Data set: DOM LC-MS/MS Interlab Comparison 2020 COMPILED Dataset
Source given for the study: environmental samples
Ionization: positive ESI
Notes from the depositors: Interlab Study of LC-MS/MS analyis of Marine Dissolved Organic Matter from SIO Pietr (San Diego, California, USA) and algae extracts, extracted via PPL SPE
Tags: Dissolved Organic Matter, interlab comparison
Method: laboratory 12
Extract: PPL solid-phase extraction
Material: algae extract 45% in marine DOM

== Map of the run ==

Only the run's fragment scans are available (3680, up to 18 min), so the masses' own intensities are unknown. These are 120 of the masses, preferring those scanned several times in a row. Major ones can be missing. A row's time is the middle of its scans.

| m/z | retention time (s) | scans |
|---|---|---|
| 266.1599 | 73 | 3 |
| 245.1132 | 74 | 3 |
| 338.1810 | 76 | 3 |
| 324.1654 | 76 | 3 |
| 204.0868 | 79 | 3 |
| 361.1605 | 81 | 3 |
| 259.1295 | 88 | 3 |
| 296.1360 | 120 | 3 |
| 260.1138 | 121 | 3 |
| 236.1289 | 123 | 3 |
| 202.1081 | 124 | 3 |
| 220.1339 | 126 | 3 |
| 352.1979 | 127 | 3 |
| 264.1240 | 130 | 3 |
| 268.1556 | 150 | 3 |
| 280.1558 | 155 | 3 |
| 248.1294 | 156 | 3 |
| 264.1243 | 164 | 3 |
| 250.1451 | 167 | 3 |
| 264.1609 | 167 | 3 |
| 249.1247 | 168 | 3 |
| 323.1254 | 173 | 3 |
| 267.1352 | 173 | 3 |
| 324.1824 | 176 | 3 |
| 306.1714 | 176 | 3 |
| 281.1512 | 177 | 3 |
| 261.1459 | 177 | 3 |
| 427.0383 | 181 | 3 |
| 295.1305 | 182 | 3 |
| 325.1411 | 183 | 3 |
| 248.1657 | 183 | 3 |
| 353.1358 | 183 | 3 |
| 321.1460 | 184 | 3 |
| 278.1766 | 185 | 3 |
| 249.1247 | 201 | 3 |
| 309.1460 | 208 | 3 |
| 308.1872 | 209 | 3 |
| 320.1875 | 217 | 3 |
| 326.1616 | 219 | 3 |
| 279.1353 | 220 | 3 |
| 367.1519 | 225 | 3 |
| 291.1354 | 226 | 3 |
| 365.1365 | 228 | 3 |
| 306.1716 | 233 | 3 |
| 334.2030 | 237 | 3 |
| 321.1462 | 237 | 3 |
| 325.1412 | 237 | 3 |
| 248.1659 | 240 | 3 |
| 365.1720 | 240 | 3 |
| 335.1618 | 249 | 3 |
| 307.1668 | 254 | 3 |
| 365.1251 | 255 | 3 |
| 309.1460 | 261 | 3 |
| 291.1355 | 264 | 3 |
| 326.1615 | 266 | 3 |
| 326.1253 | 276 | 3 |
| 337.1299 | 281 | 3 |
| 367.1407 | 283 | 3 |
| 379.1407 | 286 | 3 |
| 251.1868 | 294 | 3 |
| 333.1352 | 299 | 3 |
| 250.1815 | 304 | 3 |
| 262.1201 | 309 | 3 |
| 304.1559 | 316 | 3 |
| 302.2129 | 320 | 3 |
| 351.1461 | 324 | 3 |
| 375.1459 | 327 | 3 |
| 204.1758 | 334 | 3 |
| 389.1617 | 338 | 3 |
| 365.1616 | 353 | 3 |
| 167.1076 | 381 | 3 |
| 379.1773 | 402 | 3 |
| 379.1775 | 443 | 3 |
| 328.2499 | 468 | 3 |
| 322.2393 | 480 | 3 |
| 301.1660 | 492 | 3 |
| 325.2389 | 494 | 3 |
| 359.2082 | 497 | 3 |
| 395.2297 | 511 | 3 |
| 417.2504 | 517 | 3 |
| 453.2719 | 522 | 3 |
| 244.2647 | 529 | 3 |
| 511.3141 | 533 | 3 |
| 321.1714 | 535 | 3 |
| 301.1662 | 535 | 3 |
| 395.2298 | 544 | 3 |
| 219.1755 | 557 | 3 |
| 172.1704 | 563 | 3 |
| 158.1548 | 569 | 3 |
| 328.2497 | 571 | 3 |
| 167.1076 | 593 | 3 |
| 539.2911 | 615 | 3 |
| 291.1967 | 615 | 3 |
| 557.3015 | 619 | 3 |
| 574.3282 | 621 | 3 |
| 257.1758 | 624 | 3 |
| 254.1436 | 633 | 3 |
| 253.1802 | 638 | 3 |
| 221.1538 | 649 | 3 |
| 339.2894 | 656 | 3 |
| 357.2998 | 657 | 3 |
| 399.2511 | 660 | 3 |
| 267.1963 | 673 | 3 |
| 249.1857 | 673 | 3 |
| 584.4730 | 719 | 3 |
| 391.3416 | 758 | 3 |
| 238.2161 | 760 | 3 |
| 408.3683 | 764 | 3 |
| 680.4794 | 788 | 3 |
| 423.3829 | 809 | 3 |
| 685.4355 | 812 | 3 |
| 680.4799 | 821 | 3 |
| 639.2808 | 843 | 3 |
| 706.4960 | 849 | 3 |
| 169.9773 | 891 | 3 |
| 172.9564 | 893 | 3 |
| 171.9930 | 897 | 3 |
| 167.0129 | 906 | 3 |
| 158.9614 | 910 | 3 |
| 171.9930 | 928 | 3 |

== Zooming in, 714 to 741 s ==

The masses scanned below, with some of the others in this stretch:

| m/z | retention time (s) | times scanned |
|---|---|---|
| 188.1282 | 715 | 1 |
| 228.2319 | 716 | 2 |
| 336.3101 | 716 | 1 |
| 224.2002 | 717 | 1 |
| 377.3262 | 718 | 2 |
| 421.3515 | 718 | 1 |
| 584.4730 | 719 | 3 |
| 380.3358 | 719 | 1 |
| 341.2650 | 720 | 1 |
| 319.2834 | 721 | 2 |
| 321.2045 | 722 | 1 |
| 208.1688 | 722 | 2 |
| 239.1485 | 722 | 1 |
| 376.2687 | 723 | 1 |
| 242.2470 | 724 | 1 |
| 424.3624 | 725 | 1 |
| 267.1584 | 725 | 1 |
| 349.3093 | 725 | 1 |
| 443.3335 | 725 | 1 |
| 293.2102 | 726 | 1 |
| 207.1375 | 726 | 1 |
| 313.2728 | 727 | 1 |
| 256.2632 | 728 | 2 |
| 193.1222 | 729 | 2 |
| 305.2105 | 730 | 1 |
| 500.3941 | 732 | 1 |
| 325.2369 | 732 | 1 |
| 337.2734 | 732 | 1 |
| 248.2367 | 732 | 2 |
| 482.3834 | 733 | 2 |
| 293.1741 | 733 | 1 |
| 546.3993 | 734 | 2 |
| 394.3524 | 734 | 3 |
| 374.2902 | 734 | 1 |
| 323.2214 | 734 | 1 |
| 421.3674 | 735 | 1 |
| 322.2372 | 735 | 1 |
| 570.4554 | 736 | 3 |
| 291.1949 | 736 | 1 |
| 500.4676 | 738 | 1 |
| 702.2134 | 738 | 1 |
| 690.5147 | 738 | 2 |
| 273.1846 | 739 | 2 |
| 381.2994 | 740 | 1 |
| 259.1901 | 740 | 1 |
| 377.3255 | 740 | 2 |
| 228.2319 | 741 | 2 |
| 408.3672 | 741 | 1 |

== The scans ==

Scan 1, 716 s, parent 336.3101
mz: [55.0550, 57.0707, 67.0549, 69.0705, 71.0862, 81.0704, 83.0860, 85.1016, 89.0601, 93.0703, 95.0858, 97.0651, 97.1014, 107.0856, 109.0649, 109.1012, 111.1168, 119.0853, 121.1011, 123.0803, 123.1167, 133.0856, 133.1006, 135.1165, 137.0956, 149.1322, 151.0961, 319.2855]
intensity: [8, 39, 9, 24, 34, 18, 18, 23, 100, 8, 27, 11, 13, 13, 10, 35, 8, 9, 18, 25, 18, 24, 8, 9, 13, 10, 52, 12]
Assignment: Likely Triethylene Glycol Monododecyl Ether, CCCCCCCCCCCCOCCOCCOCCO or a close isomer (C18H38O4, [M+NH4]+). Confidence 0.76.
Peaks: 319.2855 = C18H39O4+ (loss of NH3) | 123.1167 = C9H15+ | 119.0853 = C9H11+ | 111.1168 = C8H15+ | 109.1012 = C8H13+ | 109.0649 = C7H9O+ | 107.0856 = C8H11+ | 97.1014 = C7H13+ | 97.0651 = C6H9O+ | 95.0858 = C7H11+ | 93.0703 = C7H9+ | 85.1016 = C6H13+ | 83.0860 = C6H11+ | 81.0704 = C6H9+ | 71.0862 = C5H11+ | 69.0705 = C5H9+ | 67.0549 = C5H7+ | 57.0707 = C4H9+ | 55.0550 = C4H7+
Possible structures for C18H38O4 [M+NH4]+ (probability): Triethylene Glycol Monododecyl Ether, CCCCCCCCCCCCOCCOCCOCCO, p=0.47 | none of these, p=0.53

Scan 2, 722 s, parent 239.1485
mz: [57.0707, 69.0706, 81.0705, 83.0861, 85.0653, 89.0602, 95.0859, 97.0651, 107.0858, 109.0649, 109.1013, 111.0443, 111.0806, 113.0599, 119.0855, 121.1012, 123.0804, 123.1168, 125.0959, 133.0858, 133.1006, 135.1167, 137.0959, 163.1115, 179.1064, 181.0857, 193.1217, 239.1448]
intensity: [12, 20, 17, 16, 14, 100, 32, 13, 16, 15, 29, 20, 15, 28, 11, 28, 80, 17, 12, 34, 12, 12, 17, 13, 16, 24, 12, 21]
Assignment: [M+H]+ of C10H22O6; best candidate, uncertain: pentaethylene glycol, OCCOCCOCCOCCOCCO. Confidence 0.55.
Peaks: 125.0959 = C8H13O+ | 123.1168 = C9H15+ | 119.0855 = C9H11+ | 113.0599 = C6H9O2+ | 111.0806 = C7H11O+ | 111.0443 = C6H7O2+ | 109.1013 = C8H13+ | 109.0649 = C7H9O+ | 107.0858 = C8H11+ | 97.0651 = C6H9O+ | 95.0859 = C7H11+ | 89.0602 = C4H9O2+ (loss of C6H14O4) | 85.0653 = C5H9O+ | 83.0861 = C6H11+ | 81.0705 = C6H9+ | 69.0706 = C5H9+ | 57.0707 = C4H9+ (loss of C6H14O6)
Possible structures for C10H22O6 [M+H]+ (probability): pentaethylene glycol, OCCOCCOCCOCCOCCO, p=0.55 | none of these, p=0.45

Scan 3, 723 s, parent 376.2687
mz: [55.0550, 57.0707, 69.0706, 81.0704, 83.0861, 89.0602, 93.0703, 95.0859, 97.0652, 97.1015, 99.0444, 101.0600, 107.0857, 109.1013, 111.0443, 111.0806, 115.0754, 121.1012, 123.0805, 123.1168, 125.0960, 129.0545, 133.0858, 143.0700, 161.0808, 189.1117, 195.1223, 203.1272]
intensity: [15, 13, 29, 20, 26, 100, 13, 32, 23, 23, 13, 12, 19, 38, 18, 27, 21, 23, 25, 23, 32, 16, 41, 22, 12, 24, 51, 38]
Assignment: Best ion formula, uncertain: C19H38NO6+. A better scan would help confirm this. Confidence 0.58.
Peaks: 161.0808 = C7H13O4+ | 129.0545 = C6H9O3+ | 125.0960 = C8H13O+ | 123.1168 = C9H15+ | 115.0754 = C6H11O2+ | 111.0806 = C7H11O+ | 111.0443 = C6H7O2+ | 109.1013 = C8H13+ | 107.0857 = C8H11+ | 101.0600 = C5H9O2+ | 99.0444 = C5H7O2+ | 97.1015 = C7H13+ | 97.0652 = C6H9O+ | 95.0859 = C7H11+ | 93.0703 = C7H9+ | 89.0602 = C4H9O2+ | 83.0861 = C6H11+ | 81.0704 = C6H9+ | 69.0706 = C5H9+ | 57.0707 = C4H9+ | 55.0550 = C4H7+

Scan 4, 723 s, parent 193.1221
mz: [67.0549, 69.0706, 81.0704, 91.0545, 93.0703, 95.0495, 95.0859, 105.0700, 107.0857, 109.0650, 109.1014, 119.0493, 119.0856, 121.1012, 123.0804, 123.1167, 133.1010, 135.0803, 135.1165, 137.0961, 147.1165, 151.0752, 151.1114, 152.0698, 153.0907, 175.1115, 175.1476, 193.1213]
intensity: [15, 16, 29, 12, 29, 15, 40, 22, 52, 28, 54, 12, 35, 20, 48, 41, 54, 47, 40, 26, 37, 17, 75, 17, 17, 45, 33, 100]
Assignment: Losses from the precursor: H2O to 175.1115, C2H2O to 151.1114, C3H6 to 151.0752, CH2O2 to 147.1165. By mass alone: 123.1167 C9H15+, 119.0856 C9H11+, 109.1014 C8H13+, 107.0857 C8H11+, 105.0700 C8H9+, 95.0859 C7H11+, 93.0703 C7H9+, 91.0545 C7H7+, 81.0704 C6H9+, 69.0706 C5H9+, 67.0549 C5H7+.

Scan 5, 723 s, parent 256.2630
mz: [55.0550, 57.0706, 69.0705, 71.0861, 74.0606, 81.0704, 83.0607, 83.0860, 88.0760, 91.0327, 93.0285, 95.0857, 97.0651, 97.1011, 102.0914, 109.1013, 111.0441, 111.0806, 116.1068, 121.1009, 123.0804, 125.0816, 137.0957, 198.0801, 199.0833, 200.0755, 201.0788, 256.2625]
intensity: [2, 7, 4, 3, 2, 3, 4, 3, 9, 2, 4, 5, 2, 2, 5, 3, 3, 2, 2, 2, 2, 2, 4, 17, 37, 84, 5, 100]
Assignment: By mass alone: 88.0760 C4H10NO+, 57.0706 C4H9+.

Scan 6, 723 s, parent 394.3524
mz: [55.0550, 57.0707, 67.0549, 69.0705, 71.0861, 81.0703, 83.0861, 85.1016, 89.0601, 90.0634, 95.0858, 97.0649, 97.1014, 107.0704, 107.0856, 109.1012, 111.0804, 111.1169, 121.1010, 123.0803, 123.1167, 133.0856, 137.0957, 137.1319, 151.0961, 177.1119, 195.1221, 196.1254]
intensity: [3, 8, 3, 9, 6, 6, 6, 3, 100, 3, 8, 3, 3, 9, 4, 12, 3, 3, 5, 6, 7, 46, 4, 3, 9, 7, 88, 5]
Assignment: Composition C21H48NO5+; not identified further. A better scan would help confirm this.

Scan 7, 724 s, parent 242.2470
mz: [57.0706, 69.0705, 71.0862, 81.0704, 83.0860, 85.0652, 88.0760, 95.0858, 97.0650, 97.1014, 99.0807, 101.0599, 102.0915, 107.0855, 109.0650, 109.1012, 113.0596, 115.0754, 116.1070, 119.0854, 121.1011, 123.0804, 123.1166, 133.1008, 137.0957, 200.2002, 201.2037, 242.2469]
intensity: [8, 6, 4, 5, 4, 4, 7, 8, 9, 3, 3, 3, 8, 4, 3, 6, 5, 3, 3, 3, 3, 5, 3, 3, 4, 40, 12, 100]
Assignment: Losses from the precursor: C3H6 to 200.2002. By mass alone: 97.1014 C7H13+, 88.0760 C4H10NO+, 83.0860 C6H11+, 71.0862 C5H11+, 69.0705 C5H9+, 57.0706 C4H9+.

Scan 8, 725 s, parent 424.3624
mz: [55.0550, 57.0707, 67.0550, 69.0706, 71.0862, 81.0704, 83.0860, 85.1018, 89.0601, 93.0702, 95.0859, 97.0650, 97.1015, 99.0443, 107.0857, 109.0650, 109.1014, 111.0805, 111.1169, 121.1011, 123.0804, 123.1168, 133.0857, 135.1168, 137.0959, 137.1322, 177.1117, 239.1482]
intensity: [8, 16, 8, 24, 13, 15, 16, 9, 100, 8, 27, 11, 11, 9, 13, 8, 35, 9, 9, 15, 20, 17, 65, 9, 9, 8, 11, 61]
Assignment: Likely Laureth-5, CCCCCCCCCCCCOCCOCCOCCOCCOCCO or a close isomer (C22H46O6, [M+NH4]+). Confidence 0.73.
Peaks: 137.0959 = C9H13O+ | 135.1168 = C10H15+ | 123.1168 = C9H15+ | 111.1169 = C8H15+ | 111.0805 = C7H11O+ | 109.1014 = C8H13+ | 109.0650 = C7H9O+ | 107.0857 = C8H11+ | 99.0443 = C5H7O2+ | 97.1015 = C7H13+ | 97.0650 = C6H9O+ | 95.0859 = C7H11+ | 93.0702 = C7H9+ | 85.1018 = C6H13+ | 83.0860 = C6H11+ | 81.0704 = C6H9+ | 71.0862 = C5H11+ | 69.0706 = C5H9+ | 67.0550 = C5H7+ | 57.0707 = C4H9+ | 55.0550 = C4H7+
Possible structures for C22H46O6 [M+NH4]+ (probability): Laureth-5, CCCCCCCCCCCCOCCOCCOCCOCCOCCO, p=0.18 | CCCCCCCCCCC(C)OCCOCCOCCOCCOCCO, p=0.08 | CCCCCCCCCC(CC)OCCOCCOCCOCCOCCO, p=0.05 | none of these, p=0.69

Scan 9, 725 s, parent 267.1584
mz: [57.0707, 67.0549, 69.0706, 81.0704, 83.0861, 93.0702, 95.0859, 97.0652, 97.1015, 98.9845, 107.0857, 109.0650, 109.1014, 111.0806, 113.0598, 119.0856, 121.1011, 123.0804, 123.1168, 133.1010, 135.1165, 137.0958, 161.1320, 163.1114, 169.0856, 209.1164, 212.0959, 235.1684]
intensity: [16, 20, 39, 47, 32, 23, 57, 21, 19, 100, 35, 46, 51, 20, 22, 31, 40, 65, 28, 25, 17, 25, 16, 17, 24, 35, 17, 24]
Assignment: Composition C15H23O4+; not identified further. Confidence 0.99.
Peaks: 123.1168 = C9H15+ (loss of C6H8O4) | 119.0856 = C9H11+ (loss of C6H12O4) | 113.0598 = C6H9O2+ (loss of C9H14O2) | 111.0806 = C7H11O+ (loss of C8H12O3) | 109.1014 = C8H13+ (loss of C7H10O4) | 109.0650 = C7H9O+ (loss of C8H14O3) | 107.0857 = C8H11+ (loss of C7H12O4) | 97.1015 = C7H13+ (loss of C8H10O4) | 97.0652 = C6H9O+ (loss of C9H14O3) | 95.0859 = C7H11+ (loss of C8H12O4) | 93.0702 = C7H9+ (loss of C8H14O4) | 83.0861 = C6H11+ (loss of C9H12O4) | 81.0704 = C6H9+ (loss of C9H14O4) | 69.0706 = C5H9+ (loss of C10H14O4) | 67.0549 = C5H7+ | 57.0707 = C4H9+

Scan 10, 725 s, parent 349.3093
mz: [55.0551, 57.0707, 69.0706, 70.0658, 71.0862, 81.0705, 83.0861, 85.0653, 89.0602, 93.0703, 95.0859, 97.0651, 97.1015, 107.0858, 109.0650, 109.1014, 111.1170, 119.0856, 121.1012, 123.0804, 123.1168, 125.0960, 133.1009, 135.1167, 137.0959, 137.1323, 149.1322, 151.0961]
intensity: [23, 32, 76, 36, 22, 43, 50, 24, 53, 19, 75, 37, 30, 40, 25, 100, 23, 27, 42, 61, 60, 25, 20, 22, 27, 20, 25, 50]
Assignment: By mass alone: 135.1167 C10H15+, 123.1168 C9H15+, 119.0856 C9H11+, 111.1170 C8H15+, 109.1014 C8H13+, 107.0858 C8H11+, 97.1015 C7H13+, 95.0859 C7H11+, 93.0703 C7H9+, 89.0602 C4H9O2+, 83.0861 C6H11+, 81.0705 C6H9+, 71.0862 C5H11+, 70.0658 C4H8N+, 69.0706 C5H9+, 57.0707 C4H9+, 55.0551 C4H7+.

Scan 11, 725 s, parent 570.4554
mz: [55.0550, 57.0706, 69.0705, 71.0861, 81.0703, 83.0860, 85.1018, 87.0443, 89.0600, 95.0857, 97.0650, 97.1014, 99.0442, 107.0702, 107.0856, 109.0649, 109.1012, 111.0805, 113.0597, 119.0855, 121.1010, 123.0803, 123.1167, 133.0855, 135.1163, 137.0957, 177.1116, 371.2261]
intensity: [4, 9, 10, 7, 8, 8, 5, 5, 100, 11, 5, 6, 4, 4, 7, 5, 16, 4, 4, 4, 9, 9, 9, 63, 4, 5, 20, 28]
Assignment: By mass alone: 123.1167 C9H15+, 109.1012 C8H13+, 107.0856 C8H11+, 97.1014 C7H13+, 95.0857 C7H11+, 89.0600 C4H9O2+, 83.0860 C6H11+, 81.0703 C6H9+, 71.0861 C5H11+, 69.0705 C5H9+, 57.0706 C4H9+.

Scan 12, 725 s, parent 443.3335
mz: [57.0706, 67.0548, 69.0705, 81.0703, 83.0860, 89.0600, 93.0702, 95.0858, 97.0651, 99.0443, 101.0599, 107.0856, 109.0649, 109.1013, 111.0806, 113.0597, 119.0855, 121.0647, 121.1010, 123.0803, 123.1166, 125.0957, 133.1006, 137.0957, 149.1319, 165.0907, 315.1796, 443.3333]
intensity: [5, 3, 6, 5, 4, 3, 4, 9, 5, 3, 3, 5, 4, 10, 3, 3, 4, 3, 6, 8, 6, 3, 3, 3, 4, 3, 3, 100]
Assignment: By mass alone: 119.0855 C9H11+, 109.1013 C8H13+, 107.0856 C8H11+, 95.0858 C7H11+, 93.0702 C7H9+, 89.0600 C4H9O2+, 83.0860 C6H11+, 81.0703 C6H9+, 69.0705 C5H9+, 67.0548 C5H7+, 57.0706 C4H9+.

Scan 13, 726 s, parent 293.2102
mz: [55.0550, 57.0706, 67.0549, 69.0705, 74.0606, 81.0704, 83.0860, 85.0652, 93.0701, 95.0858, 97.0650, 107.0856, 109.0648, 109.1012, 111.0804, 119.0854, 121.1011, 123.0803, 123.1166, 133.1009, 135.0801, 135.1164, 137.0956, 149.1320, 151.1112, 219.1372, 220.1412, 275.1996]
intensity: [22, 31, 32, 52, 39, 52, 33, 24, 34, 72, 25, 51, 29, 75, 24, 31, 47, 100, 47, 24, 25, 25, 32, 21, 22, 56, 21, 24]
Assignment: Best ion formula, uncertain: C18H29O3+. Confidence 0.80.
Peaks: 123.1166 = C9H15+ (loss of C9H14O3) | 119.0854 = C9H11+ (loss of C9H18O3) | 111.0804 = C7H11O+ (loss of C11H18O2) | 109.1012 = C8H13+ (loss of C10H16O3) | 109.0648 = C7H9O+ (loss of C11H20O2) | 107.0856 = C8H11+ (loss of C10H18O3) | 97.0650 = C6H9O+ (loss of C12H20O2) | 95.0858 = C7H11+ (loss of C11H18O3) | 93.0701 = C7H9+ | 85.0652 = C5H9O+ | 83.0860 = C6H11+ | 81.0704 = C6H9+ | 69.0705 = C5H9+ | 67.0549 = C5H7+ | 57.0706 = C4H9+ | 55.0550 = C4H7+

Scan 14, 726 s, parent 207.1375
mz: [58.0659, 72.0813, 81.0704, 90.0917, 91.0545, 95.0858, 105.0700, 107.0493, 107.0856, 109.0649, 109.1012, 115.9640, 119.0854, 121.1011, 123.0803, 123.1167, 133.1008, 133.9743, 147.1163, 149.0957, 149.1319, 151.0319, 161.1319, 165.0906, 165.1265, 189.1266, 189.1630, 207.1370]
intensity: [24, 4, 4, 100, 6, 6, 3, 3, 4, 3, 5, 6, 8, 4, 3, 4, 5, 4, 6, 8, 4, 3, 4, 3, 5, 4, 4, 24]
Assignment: Composition C13H19O2+; not identified further. May be an in-source fragment. Some main peaks are unassigned, so the spectrum may be mixed.

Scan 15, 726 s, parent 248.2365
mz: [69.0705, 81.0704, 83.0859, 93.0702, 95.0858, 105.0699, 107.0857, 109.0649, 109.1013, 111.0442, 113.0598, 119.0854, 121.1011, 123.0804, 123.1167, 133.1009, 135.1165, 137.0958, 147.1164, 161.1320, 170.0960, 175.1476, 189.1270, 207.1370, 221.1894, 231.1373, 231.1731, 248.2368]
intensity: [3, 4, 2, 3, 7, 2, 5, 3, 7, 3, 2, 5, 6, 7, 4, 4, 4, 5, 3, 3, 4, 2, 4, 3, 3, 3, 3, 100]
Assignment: By mass alone: 123.1167 C9H15+, 119.0854 C9H11+, 109.1013 C8H13+, 107.0857 C8H11+, 105.0699 C8H9+, 95.0858 C7H11+, 93.0702 C7H9+, 83.0859 C6H11+, 81.0704 C6H9+, 69.0705 C5H9+.

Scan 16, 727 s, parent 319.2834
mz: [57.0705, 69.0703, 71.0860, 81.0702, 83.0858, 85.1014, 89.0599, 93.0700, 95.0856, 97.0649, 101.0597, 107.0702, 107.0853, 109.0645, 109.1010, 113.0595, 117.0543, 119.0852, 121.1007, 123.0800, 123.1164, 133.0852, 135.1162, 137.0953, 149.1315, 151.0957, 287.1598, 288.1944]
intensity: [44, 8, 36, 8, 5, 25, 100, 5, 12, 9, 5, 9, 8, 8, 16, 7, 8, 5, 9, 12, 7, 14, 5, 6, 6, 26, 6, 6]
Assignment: Appears at about the same time as scan 1, and the two masses fit one molecule, C18H38O4, as [M+NH4]+ there and [M+H]+ here. Likely Triethylene Glycol Monododecyl Ether, CCCCCCCCCCCCOCCOCCOCCO or a close isomer (C18H38O4, [M+H]+). Confidence 0.72.
Peaks: 117.0543 = C5H9O3+ | 113.0595 = C6H9O2+ | 109.1010 = C8H13+ | 109.0645 = C7H9O+ | 107.0853 = C8H11+ | 107.0702 = C4H11O3+ | 101.0597 = C5H9O2+ | 97.0649 = C6H9O+ | 95.0856 = C7H11+ | 93.0700 = C7H9+ | 85.1014 = C6H13+ | 83.0858 = C6H11+ | 81.0702 = C6H9+ | 71.0860 = C5H11+ | 69.0703 = C5H9+ | 57.0705 = C4H9+

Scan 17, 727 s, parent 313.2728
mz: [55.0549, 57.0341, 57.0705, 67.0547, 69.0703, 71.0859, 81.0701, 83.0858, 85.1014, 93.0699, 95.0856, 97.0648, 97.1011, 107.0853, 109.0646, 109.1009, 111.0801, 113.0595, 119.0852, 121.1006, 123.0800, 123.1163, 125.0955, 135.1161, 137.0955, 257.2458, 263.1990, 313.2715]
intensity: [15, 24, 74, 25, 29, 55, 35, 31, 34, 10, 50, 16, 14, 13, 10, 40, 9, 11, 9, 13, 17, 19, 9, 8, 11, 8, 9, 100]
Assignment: By mass alone: 109.1009 C8H13+, 107.0853 C8H11+, 97.1011 C7H13+, 95.0856 C7H11+, 93.0699 C7H9+, 85.1014 C6H13+, 83.0858 C6H11+, 81.0701 C6H9+, 71.0859 C5H11+, 69.0703 C5H9+, 67.0547 C5H7+, 57.0705 C4H9+, 57.0341 C3H5O+, 55.0549 C4H7+.

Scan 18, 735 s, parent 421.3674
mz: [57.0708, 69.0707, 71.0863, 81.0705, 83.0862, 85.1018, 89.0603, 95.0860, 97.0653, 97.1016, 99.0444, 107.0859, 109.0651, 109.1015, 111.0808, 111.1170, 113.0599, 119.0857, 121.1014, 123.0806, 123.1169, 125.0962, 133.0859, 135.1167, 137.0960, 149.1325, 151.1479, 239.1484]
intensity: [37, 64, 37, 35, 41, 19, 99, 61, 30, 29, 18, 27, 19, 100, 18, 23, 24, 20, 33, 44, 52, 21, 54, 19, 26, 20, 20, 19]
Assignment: Likely formula C27H48O3 ([M+H]+, ion C27H49O3+). Confidence 0.75.
Peaks: 149.1325 = C11H17+ | 137.0960 = C9H13O+ | 135.1167 = C10H15+ | 125.0962 = C8H13O+ | 123.1169 = C9H15+ | 119.0857 = C9H11+ | 113.0599 = C6H9O2+ | 111.1170 = C8H15+ | 111.0808 = C7H11O+ | 109.1015 = C8H13+ | 109.0651 = C7H9O+ | 107.0859 = C8H11+ | 99.0444 = C5H7O2+ | 97.1016 = C7H13+ | 97.0653 = C6H9O+ | 95.0860 = C7H11+ | 85.1018 = C6H13+ | 83.0862 = C6H11+ | 81.0705 = C6H9+ | 71.0863 = C5H11+ | 69.0707 = C5H9+ | 57.0708 = C4H9+

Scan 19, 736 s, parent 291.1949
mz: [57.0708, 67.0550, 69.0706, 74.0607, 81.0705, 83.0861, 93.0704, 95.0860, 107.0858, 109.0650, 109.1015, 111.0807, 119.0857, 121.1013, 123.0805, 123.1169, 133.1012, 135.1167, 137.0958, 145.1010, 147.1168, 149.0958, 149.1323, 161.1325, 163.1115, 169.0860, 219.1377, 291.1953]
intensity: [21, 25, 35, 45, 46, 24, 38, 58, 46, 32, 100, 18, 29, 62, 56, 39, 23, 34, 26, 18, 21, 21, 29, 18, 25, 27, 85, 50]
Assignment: Composition C18H27O3+; not identified further. Confidence 1.00.
Peaks: 291.1953 = precursor | 169.0860 = C9H13O3+ (loss of C9H14) | 161.1325 = C12H17+ (loss of C6H10O3) | 147.1168 = C11H15+ (loss of C7H12O3) | 145.1010 = C11H13+ (loss of C7H14O3) | 135.1167 = C10H15+ (loss of C8H12O3) | 123.1169 = C9H15+ (loss of C9H12O3) | 119.0857 = C9H11+ (loss of C9H16O3) | 111.0807 = C7H11O+ (loss of C11H16O2) | 109.1015 = C8H13+ (loss of C10H14O3) | 109.0650 = C7H9O+ (loss of C11H18O2) | 107.0858 = C8H11+ (loss of C10H16O3) | 95.0860 = C7H11+ (loss of C11H16O3) | 93.0704 = C7H9+ (loss of C11H18O3) | 83.0861 = C6H11+ | 81.0705 = C6H9+ | 69.0706 = C5H9+ | 67.0550 = C5H7+ | 57.0708 = C4H9+

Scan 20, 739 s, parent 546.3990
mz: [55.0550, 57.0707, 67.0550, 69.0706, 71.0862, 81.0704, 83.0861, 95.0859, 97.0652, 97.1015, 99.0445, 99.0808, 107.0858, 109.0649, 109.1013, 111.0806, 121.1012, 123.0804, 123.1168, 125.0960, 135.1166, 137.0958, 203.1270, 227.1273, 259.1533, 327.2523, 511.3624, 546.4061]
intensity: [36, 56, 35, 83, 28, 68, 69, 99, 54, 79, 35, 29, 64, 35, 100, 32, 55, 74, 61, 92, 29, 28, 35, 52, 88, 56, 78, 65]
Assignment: Likely formula C29H52O8 ([M+NH4]+, ion C29H56NO8+). Confidence 0.95.
Peaks: 546.4061 = precursor | 135.1166 = C10H15+ | 125.0960 = C8H13O+ | 123.1168 = C9H15+ | 111.0806 = C7H11O+ | 109.1013 = C8H13+ | 109.0649 = C7H9O+ | 107.0858 = C8H11+ | 99.0808 = C6H11O+ | 99.0445 = C5H7O2+ | 97.1015 = C7H13+ | 97.0652 = C6H9O+ | 95.0859 = C7H11+ | 83.0861 = C6H11+ | 81.0704 = C6H9+ | 71.0862 = C5H11+ | 69.0706 = C5H9+ | 67.0550 = C5H7+ | 57.0707 = C4H9+ | 55.0550 = C4H7+

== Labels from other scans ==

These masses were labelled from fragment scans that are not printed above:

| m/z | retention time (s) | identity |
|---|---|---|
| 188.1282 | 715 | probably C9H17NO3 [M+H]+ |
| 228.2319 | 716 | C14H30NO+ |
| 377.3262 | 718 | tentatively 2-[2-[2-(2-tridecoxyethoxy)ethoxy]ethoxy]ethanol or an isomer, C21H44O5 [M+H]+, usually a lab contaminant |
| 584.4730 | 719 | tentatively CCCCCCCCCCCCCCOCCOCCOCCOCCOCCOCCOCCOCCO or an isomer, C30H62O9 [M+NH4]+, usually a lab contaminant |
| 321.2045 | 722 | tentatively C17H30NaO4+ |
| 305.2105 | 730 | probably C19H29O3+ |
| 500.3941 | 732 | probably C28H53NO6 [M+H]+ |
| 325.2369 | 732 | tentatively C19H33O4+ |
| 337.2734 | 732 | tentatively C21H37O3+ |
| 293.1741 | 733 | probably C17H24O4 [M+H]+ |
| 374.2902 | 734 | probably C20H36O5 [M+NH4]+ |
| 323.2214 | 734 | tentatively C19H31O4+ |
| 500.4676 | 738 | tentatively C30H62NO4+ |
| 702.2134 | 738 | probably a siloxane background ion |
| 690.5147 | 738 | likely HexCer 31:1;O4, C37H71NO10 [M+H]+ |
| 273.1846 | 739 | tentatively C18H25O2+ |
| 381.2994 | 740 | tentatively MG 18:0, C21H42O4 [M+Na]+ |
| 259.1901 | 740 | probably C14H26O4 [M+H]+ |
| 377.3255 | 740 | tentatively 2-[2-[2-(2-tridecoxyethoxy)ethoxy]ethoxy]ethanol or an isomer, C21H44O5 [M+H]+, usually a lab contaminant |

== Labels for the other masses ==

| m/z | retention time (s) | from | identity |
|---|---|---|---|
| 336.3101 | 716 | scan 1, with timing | probably [M+NH4]+ of the molecule that gives 319.2834 (likely Triethylene Glycol Monododecyl Ether or an isomer), usually a lab contaminant |
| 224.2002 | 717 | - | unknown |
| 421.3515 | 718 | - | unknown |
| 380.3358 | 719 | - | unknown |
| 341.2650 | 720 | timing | probably [M+Na]+ of the molecule that gives 319.2834 (likely Triethylene Glycol Monododecyl Ether or an isomer), usually a lab contaminant |
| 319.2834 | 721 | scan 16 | likely Triethylene Glycol Monododecyl Ether or an isomer, C18H38O4 [M+H]+, usually a lab contaminant |
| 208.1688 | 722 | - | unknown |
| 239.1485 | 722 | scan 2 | tentatively pentaethylene glycol, C10H22O6 [M+H]+, usually a lab contaminant |
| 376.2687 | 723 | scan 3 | tentatively C19H38NO6+ |
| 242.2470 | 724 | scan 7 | unknown |
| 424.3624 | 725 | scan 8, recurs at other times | likely Laureth-5 or an isomer, C22H46O6 [M+NH4]+, usually a lab contaminant (perhaps background, or a peak's tail) |
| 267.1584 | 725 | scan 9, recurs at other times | C15H23O4+ (perhaps background, or a peak's tail) |
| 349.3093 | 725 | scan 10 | unknown |
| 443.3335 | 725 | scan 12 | unknown |
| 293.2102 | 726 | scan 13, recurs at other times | tentatively C18H29O3+ (perhaps background, or a peak's tail) |
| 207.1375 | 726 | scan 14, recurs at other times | probably C13H19O2+ (the spectrum may be mixed) (perhaps background, or a peak's tail) |
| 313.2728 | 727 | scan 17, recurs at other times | unknown (perhaps background, or a peak's tail) |
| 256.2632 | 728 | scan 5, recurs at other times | unknown (perhaps background, or a peak's tail) |
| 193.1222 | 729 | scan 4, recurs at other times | unknown (perhaps background, or a peak's tail) |
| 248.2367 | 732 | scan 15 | unknown |
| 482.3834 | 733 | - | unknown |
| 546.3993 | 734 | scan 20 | probably C29H52O8 [M+NH4]+ |
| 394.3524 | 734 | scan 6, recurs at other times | probably C21H48NO5+ (perhaps background, or a peak's tail) |
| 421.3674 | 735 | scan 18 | probably C27H48O3 [M+H]+ |
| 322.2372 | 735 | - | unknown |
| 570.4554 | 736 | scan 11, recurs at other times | unknown (perhaps background, or a peak's tail) |
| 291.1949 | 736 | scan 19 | C18H27O3+ |
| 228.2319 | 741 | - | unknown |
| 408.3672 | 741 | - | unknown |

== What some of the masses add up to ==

- At 721 s, 3 masses probably come from one molecule, likely Triethylene Glycol Monododecyl Ether or an isomer (C18H38O4), usually a lab contaminant: 319.2834 [M+H]+, 341.2650 [M+Na]+ and 336.3101 [M+NH4]+.